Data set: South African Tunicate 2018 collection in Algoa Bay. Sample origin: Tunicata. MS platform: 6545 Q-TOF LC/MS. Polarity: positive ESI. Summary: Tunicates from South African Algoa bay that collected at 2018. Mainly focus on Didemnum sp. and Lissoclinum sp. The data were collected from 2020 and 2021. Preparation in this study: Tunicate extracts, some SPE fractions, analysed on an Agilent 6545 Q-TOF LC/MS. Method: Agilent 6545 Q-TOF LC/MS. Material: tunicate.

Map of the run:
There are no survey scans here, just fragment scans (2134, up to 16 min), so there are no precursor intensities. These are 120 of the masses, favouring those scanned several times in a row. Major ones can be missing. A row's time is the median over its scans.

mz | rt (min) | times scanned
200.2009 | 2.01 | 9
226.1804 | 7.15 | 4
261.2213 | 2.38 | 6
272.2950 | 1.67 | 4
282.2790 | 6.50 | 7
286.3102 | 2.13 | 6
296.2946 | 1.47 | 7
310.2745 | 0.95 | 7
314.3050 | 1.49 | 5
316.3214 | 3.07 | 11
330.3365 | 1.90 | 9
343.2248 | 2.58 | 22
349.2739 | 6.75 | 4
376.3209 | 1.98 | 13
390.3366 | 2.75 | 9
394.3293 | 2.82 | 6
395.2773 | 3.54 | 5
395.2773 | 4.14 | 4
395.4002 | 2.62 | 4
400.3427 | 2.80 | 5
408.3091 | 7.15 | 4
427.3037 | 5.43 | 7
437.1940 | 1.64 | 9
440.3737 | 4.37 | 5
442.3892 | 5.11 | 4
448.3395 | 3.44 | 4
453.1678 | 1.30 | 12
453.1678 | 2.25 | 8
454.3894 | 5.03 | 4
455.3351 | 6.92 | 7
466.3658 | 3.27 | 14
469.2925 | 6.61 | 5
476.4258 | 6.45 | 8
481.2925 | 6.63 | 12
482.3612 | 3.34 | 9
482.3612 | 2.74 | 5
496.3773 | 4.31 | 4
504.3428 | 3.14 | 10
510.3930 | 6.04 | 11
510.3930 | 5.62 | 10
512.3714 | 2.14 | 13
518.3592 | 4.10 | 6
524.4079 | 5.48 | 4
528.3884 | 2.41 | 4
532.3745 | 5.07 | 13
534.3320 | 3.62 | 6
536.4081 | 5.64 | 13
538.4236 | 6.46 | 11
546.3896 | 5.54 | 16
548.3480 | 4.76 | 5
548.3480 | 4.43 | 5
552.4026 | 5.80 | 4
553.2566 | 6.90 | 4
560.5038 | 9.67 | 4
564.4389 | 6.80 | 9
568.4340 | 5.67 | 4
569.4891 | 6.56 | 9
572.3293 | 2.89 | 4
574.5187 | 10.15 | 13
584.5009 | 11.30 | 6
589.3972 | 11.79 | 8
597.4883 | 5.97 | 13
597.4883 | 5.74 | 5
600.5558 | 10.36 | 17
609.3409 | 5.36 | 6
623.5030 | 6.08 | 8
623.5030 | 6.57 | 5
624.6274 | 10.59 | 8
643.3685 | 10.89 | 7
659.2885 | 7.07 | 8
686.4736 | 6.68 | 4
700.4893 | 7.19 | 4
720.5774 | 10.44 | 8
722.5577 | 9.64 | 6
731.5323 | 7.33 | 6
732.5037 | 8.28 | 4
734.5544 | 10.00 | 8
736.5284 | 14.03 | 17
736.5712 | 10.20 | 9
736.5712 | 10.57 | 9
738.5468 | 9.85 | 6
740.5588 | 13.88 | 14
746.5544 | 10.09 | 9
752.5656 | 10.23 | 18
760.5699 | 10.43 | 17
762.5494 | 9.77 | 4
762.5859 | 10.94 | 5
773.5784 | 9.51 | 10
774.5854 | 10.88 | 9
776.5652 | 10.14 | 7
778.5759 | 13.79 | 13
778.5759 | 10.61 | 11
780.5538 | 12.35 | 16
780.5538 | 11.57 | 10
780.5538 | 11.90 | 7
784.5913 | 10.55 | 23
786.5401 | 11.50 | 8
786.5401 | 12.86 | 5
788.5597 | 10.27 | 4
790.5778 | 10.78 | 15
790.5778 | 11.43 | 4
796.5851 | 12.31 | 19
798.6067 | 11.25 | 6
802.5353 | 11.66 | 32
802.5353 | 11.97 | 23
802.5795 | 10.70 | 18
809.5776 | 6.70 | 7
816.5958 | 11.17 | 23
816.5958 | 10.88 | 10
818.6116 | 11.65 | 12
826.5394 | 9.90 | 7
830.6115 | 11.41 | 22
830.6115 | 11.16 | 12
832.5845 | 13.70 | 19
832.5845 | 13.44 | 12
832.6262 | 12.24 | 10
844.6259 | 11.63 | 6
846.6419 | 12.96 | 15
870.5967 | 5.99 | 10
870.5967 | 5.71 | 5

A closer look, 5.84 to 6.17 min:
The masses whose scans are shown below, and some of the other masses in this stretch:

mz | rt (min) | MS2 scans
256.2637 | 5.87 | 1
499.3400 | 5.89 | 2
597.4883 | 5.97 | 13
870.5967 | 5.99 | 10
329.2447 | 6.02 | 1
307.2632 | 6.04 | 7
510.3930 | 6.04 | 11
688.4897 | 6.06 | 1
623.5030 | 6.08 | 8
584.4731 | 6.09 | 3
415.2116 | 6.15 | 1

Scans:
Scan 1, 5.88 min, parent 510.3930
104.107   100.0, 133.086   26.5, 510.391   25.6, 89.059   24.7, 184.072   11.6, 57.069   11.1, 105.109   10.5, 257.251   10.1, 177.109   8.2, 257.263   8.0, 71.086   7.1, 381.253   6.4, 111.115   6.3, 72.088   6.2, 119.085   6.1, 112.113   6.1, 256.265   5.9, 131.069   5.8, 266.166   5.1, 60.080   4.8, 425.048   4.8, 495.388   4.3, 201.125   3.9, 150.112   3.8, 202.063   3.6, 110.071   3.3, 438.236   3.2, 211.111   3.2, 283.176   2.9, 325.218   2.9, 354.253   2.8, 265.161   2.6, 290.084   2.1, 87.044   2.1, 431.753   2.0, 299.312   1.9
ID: Ion C26H57NO6P+, likely [M+H]+ of C26H56NO6P; structure open. Estimated probability 0.87.
Fragment ions: 57.069: C4H9+ | 60.080: C3H10N+ | 71.086: C5H11+ | 104.107: C5H14NO+ | 119.085: C9H11+ | 510.391: precursor

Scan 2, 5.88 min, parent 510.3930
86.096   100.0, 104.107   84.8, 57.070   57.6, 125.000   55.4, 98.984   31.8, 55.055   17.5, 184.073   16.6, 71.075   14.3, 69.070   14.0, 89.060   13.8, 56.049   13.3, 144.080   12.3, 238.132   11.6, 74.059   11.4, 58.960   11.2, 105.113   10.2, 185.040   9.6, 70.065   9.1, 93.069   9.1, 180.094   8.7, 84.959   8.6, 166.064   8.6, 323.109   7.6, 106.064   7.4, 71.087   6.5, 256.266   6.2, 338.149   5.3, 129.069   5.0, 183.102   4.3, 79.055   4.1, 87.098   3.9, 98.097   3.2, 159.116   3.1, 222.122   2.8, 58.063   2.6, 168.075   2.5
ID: Tentative composition C26H57NO6P+. Estimated probability 0.62.
Fragment ions: 55.055: C4H7+ | 56.049: C3H6N+ | 57.070: C4H9+ | 69.070: C5H9+ | 70.065: C4H8N+ | 86.096: C5H12N+ | 93.069: C7H9+ | 98.984: H4O4P+ | 104.107: C5H14NO+ | 125.000: C2H6O4P+ | 129.069: C10H9+ | 144.080: C10H10N+ | 166.064: C5H13NO3P+ | 183.102: C10H15O3+

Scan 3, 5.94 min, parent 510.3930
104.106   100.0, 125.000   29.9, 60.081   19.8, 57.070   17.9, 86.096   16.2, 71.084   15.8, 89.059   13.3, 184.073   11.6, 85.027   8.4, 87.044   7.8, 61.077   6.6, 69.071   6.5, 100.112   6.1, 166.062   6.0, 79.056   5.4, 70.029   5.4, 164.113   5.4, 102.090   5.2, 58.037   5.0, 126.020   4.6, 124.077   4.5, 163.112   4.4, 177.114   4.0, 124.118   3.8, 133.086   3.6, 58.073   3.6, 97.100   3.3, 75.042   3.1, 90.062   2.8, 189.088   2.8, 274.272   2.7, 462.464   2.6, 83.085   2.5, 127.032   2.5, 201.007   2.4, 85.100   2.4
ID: [M+H]+ of C26H56NO6P. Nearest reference: LPC O-18:0; the fit is partial. Branching and the place of the chain on the backbone are not determined.
Fragment ions: 57.070: C4H9+ | 60.081: C3H10N+ | 86.096: C5H12N+ | 104.106: C5H14NO+ | 125.000: C2H6O4P+

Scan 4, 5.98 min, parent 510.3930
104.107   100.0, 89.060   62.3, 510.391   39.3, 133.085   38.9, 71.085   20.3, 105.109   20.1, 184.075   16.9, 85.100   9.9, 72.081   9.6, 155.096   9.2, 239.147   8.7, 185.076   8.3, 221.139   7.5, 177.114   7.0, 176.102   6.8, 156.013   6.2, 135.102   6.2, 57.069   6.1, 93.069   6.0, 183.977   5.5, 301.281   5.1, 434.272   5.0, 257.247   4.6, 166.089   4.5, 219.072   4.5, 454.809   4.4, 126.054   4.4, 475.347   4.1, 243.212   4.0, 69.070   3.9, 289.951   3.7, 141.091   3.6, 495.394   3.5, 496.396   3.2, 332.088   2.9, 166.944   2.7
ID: Ion C26H57NO6P+, likely [M+H]+ of C26H56NO6P; structure open. Estimated probability 0.90. Class: Glycerophospholipids.
Fragment ions: 57.069: C4H9+ | 71.085: C5H11+ | 72.081: C4H10N+ | 85.100: C6H13+ | 104.107: C5H14NO+ | 126.054: C6H8NO2+ | 135.102: C6H15O3+ | 257.247: C16H33O2+ | 510.391: precursor

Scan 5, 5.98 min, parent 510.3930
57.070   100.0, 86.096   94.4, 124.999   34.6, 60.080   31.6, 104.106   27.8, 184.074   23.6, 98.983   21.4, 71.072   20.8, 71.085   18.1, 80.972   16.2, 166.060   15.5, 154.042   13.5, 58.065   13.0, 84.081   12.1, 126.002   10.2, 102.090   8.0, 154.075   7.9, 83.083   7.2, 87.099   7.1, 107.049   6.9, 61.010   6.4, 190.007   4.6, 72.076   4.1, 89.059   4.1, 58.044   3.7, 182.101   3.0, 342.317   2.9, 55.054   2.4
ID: Tentative composition C26H57NO6P+. Estimated probability 0.62.
Fragment ions: 57.070: C4H9+ | 58.065: C3H8N+ | 60.080: C3H10N+ | 71.085: C5H11+ | 84.081: C5H10N+ | 86.096: C5H12N+ | 104.106: C5H14NO+ | 107.049: C7H7O+

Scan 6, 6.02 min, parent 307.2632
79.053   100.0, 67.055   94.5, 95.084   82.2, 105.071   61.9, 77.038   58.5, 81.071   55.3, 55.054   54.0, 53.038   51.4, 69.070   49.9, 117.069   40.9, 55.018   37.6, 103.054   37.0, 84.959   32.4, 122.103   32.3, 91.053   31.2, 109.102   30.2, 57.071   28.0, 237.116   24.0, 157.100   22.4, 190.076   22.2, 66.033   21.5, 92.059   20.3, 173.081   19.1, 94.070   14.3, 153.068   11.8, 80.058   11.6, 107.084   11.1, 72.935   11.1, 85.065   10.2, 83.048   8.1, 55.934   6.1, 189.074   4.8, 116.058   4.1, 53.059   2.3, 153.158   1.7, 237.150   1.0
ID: Composition C20H35O2+; not identified further. Estimated probability 1.00.
Fragment ions: 53.038: C4H5+ | 55.018: C3H3O+ | 55.054: C4H7+ | 67.055: C5H7+ | 69.070: C5H9+ | 77.038: C6H5+ | 79.053: C6H7+ | 81.071: C6H9+ | 85.065: C5H9O+ | 103.054: C8H7+ | 105.071: C8H9+ | 117.069: C9H9+

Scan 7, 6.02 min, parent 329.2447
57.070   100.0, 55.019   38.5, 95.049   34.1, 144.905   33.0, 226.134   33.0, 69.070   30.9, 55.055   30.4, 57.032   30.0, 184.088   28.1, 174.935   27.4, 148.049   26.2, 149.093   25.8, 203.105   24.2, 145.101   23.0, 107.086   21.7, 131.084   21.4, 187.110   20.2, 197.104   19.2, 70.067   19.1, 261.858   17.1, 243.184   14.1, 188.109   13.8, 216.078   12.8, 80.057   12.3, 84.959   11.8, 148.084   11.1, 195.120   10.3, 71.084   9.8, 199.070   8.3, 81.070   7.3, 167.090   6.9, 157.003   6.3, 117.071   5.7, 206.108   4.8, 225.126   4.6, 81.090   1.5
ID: Composition C20H34NaO2+; not identified further. Another ion of the same compound would help confirm this. Estimated probability 0.98.
Fragment ions: 55.019: C3H3O+ | 55.055: C4H7+ | 57.070: C4H9+ | 69.070: C5H9+ | 81.070: C6H9+ | 95.049: C6H7O+ | 107.086: C8H11+ | 145.101: C11H13+ | 149.093: C8H14NaO+ | 203.105: C11H16NaO2+

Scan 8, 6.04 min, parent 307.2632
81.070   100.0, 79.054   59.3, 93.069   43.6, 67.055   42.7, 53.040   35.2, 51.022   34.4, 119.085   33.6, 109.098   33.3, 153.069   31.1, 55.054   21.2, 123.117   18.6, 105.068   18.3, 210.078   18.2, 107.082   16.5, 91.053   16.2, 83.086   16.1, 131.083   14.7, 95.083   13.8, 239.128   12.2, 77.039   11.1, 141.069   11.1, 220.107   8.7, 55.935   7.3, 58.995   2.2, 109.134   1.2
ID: Composition C20H35O2+; not identified further. Estimated probability 1.00.
Fragment ions: 51.022: C4H3+ | 55.054: C4H7+ | 67.055: C5H7+ | 77.039: C6H5+ | 79.054: C6H7+ | 81.070: C6H9+ | 83.086: C6H11+ | 93.069: C7H9+ | 119.085: C9H11+ | 123.117: C9H15+

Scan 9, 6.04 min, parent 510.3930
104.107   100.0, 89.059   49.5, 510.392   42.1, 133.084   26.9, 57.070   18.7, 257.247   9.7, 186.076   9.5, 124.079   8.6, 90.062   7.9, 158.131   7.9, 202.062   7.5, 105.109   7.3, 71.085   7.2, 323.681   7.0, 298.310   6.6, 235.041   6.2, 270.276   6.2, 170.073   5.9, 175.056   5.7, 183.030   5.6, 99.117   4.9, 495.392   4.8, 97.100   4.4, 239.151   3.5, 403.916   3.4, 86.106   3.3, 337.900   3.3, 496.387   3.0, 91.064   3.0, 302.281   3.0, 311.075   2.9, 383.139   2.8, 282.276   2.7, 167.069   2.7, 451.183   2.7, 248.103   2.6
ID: Ion C26H57NO6P+, likely [M+H]+ of C26H56NO6P; structure open. Estimated probability 0.82.
Fragment ions: 57.070: C4H9+ | 71.085: C5H11+ | 99.117: C7H15+ | 104.107: C5H14NO+ | 202.062: C8H13NO3P+ | 257.247: C16H33O2+ | 298.310: C19H40NO+ | 510.392: precursor

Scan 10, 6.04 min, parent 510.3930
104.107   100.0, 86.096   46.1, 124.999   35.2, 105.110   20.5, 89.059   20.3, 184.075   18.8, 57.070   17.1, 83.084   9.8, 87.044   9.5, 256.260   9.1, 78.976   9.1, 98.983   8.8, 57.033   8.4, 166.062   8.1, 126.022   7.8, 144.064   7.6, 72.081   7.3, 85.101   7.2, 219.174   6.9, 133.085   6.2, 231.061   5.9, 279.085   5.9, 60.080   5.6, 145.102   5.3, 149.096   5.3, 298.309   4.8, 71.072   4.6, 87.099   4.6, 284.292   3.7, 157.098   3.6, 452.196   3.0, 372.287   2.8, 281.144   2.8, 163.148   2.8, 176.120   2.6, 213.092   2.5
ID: A weak lead: LPC O-18:0, C26H56NO6P, [M+H]+. Estimated probability 0.58.
Fragment ions: 57.033: C3H5O+ | 57.070: C4H9+ | 72.081: C4H10N+ | 85.101: C6H13+ | 86.096: C5H12N+ | 87.044: C4H7O2+ | 98.983: H4O4P+ | 104.107: C5H14NO+ | 124.999: C2H6O4P+ | 145.102: C11H13+ | 149.096: C10H13O+ | 166.062: C5H13NO3P+ | 219.174: C15H23O+ | 298.309: C19H40NO+

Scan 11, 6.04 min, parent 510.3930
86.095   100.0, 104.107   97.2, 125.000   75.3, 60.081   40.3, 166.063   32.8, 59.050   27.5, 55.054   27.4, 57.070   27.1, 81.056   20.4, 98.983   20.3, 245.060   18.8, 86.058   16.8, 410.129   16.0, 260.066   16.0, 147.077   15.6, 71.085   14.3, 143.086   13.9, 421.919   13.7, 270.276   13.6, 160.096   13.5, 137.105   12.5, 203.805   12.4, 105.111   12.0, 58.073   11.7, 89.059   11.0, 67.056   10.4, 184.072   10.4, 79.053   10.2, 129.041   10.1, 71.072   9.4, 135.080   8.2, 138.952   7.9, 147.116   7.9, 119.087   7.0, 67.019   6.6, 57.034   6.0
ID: Tentative composition C26H57NO6P+. Estimated probability 0.62. Class: Glycerophospholipids.
Fragment ions: 55.054: C4H7+ | 57.034: C3H5O+ | 57.070: C4H9+ | 59.050: C3H7O+ | 60.081: C3H10N+ | 67.019: C4H3O+ | 71.085: C5H11+ | 86.095: C5H12N+ | 104.107: C5H14NO+ | 125.000: C2H6O4P+ | 135.080: C9H11O+ | 143.086: C11H11+ | 147.116: C11H15+ | 160.096: C7H14NO3+ | 166.063: C5H13NO3P+

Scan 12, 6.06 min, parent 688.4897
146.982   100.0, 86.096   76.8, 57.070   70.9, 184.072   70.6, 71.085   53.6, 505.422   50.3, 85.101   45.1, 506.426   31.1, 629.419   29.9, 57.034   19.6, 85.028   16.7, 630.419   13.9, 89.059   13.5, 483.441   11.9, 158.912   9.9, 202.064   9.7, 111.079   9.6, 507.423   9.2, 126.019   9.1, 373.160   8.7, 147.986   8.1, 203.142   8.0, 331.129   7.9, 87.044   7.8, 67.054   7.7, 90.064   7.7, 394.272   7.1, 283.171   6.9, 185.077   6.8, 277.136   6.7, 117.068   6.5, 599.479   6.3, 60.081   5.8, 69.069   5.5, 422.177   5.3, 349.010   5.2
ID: Tentative composition C37H71NO8P+. A better scan would help confirm this. Estimated probability 0.69.
Fragment ions: 57.034: C3H5O+ | 57.070: C4H9+ | 60.081: C3H10N+ | 67.054: C5H7+ | 69.069: C5H9+ | 71.085: C5H11+ | 85.028: C4H5O2+ | 85.101: C6H13+ | 86.096: C5H12N+ | 87.044: C4H7O2+ | 111.079: C7H11O+ | 126.019: C5H4NO3+ | 202.064: C15H8N+ | 331.129: C15H24O6P+ | 394.272: C19H41NO5P+ | 483.441: C30H59O4+ | 505.422: C32H57O4+ | 599.479: C35H68O5P+ (loss of C2H3NO3) | 629.419: C34H62O8P+ (loss of C3H9N)

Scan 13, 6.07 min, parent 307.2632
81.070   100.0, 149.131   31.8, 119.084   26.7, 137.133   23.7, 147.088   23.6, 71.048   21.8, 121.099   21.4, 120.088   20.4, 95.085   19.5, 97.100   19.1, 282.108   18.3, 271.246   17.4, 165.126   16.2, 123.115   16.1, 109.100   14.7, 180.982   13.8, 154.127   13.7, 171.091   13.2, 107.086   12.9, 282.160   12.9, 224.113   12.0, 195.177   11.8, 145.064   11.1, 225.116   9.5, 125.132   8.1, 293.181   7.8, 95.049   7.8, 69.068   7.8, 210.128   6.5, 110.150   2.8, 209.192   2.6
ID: Composition C20H35O2+; not identified further.

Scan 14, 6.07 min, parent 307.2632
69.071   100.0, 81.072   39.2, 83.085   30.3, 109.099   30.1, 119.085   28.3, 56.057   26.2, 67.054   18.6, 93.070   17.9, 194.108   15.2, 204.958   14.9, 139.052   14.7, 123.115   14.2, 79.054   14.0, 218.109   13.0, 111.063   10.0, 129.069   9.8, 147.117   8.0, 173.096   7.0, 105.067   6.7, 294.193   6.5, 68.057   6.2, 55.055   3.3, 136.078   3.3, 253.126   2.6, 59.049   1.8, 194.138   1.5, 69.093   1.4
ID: Composition C20H35O2+; not identified further. Estimated probability 1.00.
Fragment ions: 67.054: C5H7+ | 69.071: C5H9+ | 79.054: C6H7+ | 83.085: C6H11+ | 93.070: C7H9+ | 119.085: C9H11+ | 129.069: C10H9+ | 147.117: C11H15+

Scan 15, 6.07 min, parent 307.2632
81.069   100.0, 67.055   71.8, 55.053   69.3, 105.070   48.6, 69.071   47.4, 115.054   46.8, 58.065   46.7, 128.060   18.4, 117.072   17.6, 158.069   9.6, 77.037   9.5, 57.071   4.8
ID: Ion C20H35O2+, likely [M+H]+ of C20H34O2; structure open.

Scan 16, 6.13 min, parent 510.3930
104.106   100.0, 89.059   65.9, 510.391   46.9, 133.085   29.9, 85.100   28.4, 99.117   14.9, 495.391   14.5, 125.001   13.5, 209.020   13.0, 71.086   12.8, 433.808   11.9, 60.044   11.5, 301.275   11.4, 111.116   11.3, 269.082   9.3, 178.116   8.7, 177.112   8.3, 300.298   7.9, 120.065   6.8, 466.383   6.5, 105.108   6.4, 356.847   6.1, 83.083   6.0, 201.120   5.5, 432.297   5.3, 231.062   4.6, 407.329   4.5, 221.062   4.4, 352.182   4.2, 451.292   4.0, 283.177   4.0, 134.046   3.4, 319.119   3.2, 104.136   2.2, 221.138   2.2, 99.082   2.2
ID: Ion C26H57NO6P+, likely [M+H]+ of C26H56NO6P; structure open. Estimated probability 0.81. Class: Glycerophospholipids.
Fragment ions: 60.044: C2H6NO+ | 71.086: C5H11+ | 85.100: C6H13+ | 99.117: C7H15+ | 104.106: C5H14NO+ | 120.065: C4H10NO3+ | 125.001: C2H6O4P+ | 407.329: C22H48O4P+ | 510.391: precursor

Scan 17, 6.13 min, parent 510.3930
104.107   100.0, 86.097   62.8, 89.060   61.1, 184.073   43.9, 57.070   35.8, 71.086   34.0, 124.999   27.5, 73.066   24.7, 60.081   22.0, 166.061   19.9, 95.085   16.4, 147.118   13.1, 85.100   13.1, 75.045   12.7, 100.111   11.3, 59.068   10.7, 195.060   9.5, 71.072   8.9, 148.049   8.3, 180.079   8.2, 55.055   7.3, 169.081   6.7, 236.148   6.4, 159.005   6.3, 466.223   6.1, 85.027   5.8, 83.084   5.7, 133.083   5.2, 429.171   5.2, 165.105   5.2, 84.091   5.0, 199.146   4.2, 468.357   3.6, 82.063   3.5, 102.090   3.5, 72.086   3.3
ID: A weak lead: LPC O-18:0, C26H56NO6P, [M+H]+. Estimated probability 0.58.
Fragment ions: 55.055: C4H7+ | 57.070: C4H9+ | 60.081: C3H10N+ | 71.086: C5H11+ | 73.066: C4H9O+ | 86.097: C5H12N+ | 95.085: C7H11+ | 100.111: C6H14N+ | 104.107: C5H14NO+ | 147.118: C11H15+ | 159.005: C2H8O6P+

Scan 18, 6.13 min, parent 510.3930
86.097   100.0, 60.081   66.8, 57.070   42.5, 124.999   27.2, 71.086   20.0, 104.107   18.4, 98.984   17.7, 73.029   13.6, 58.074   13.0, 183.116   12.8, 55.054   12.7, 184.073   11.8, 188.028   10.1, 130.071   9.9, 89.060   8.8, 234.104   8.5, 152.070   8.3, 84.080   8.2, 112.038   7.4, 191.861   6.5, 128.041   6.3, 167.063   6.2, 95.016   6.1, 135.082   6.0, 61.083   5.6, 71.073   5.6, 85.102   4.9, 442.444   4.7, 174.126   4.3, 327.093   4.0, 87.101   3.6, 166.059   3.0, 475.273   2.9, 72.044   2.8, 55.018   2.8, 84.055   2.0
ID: Tentative composition C26H57NO6P+. Estimated probability 0.62.
Fragment ions: 55.054: C4H7+ | 57.070: C4H9+ | 60.081: C3H10N+ | 71.086: C5H11+ | 73.029: C3H5O2+ | 84.080: C5H10N+ | 85.102: C6H13+ | 86.097: C5H12N+ | 98.984: H4O4P+ | 104.107: C5H14NO+ | 124.999: C2H6O4P+ | 152.070: C8H10NO2+ | 183.116: C14H15+

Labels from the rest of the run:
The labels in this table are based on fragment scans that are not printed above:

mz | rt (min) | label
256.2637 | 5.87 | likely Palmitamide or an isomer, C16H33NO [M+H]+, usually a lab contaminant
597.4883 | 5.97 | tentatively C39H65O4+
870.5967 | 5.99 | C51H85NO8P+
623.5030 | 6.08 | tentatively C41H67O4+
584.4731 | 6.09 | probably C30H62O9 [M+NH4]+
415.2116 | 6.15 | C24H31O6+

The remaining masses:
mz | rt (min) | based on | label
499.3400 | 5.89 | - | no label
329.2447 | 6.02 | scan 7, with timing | probably [M+Na]+ of the molecule that gives 307.2632 (C20H34O2)
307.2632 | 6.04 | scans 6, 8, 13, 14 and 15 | probably C20H34O2 [M+H]+
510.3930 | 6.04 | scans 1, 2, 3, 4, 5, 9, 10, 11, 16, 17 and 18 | tentatively LPC O-18:0 or an isomer, C26H56NO6P [M+H]+
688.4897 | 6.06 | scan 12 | tentatively C37H71NO8P+

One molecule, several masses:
- At 6.04 min, 2 masses probably come from one molecule, C20H34O2: 307.2632 [M+H]+ and 329.2447 [M+Na]+.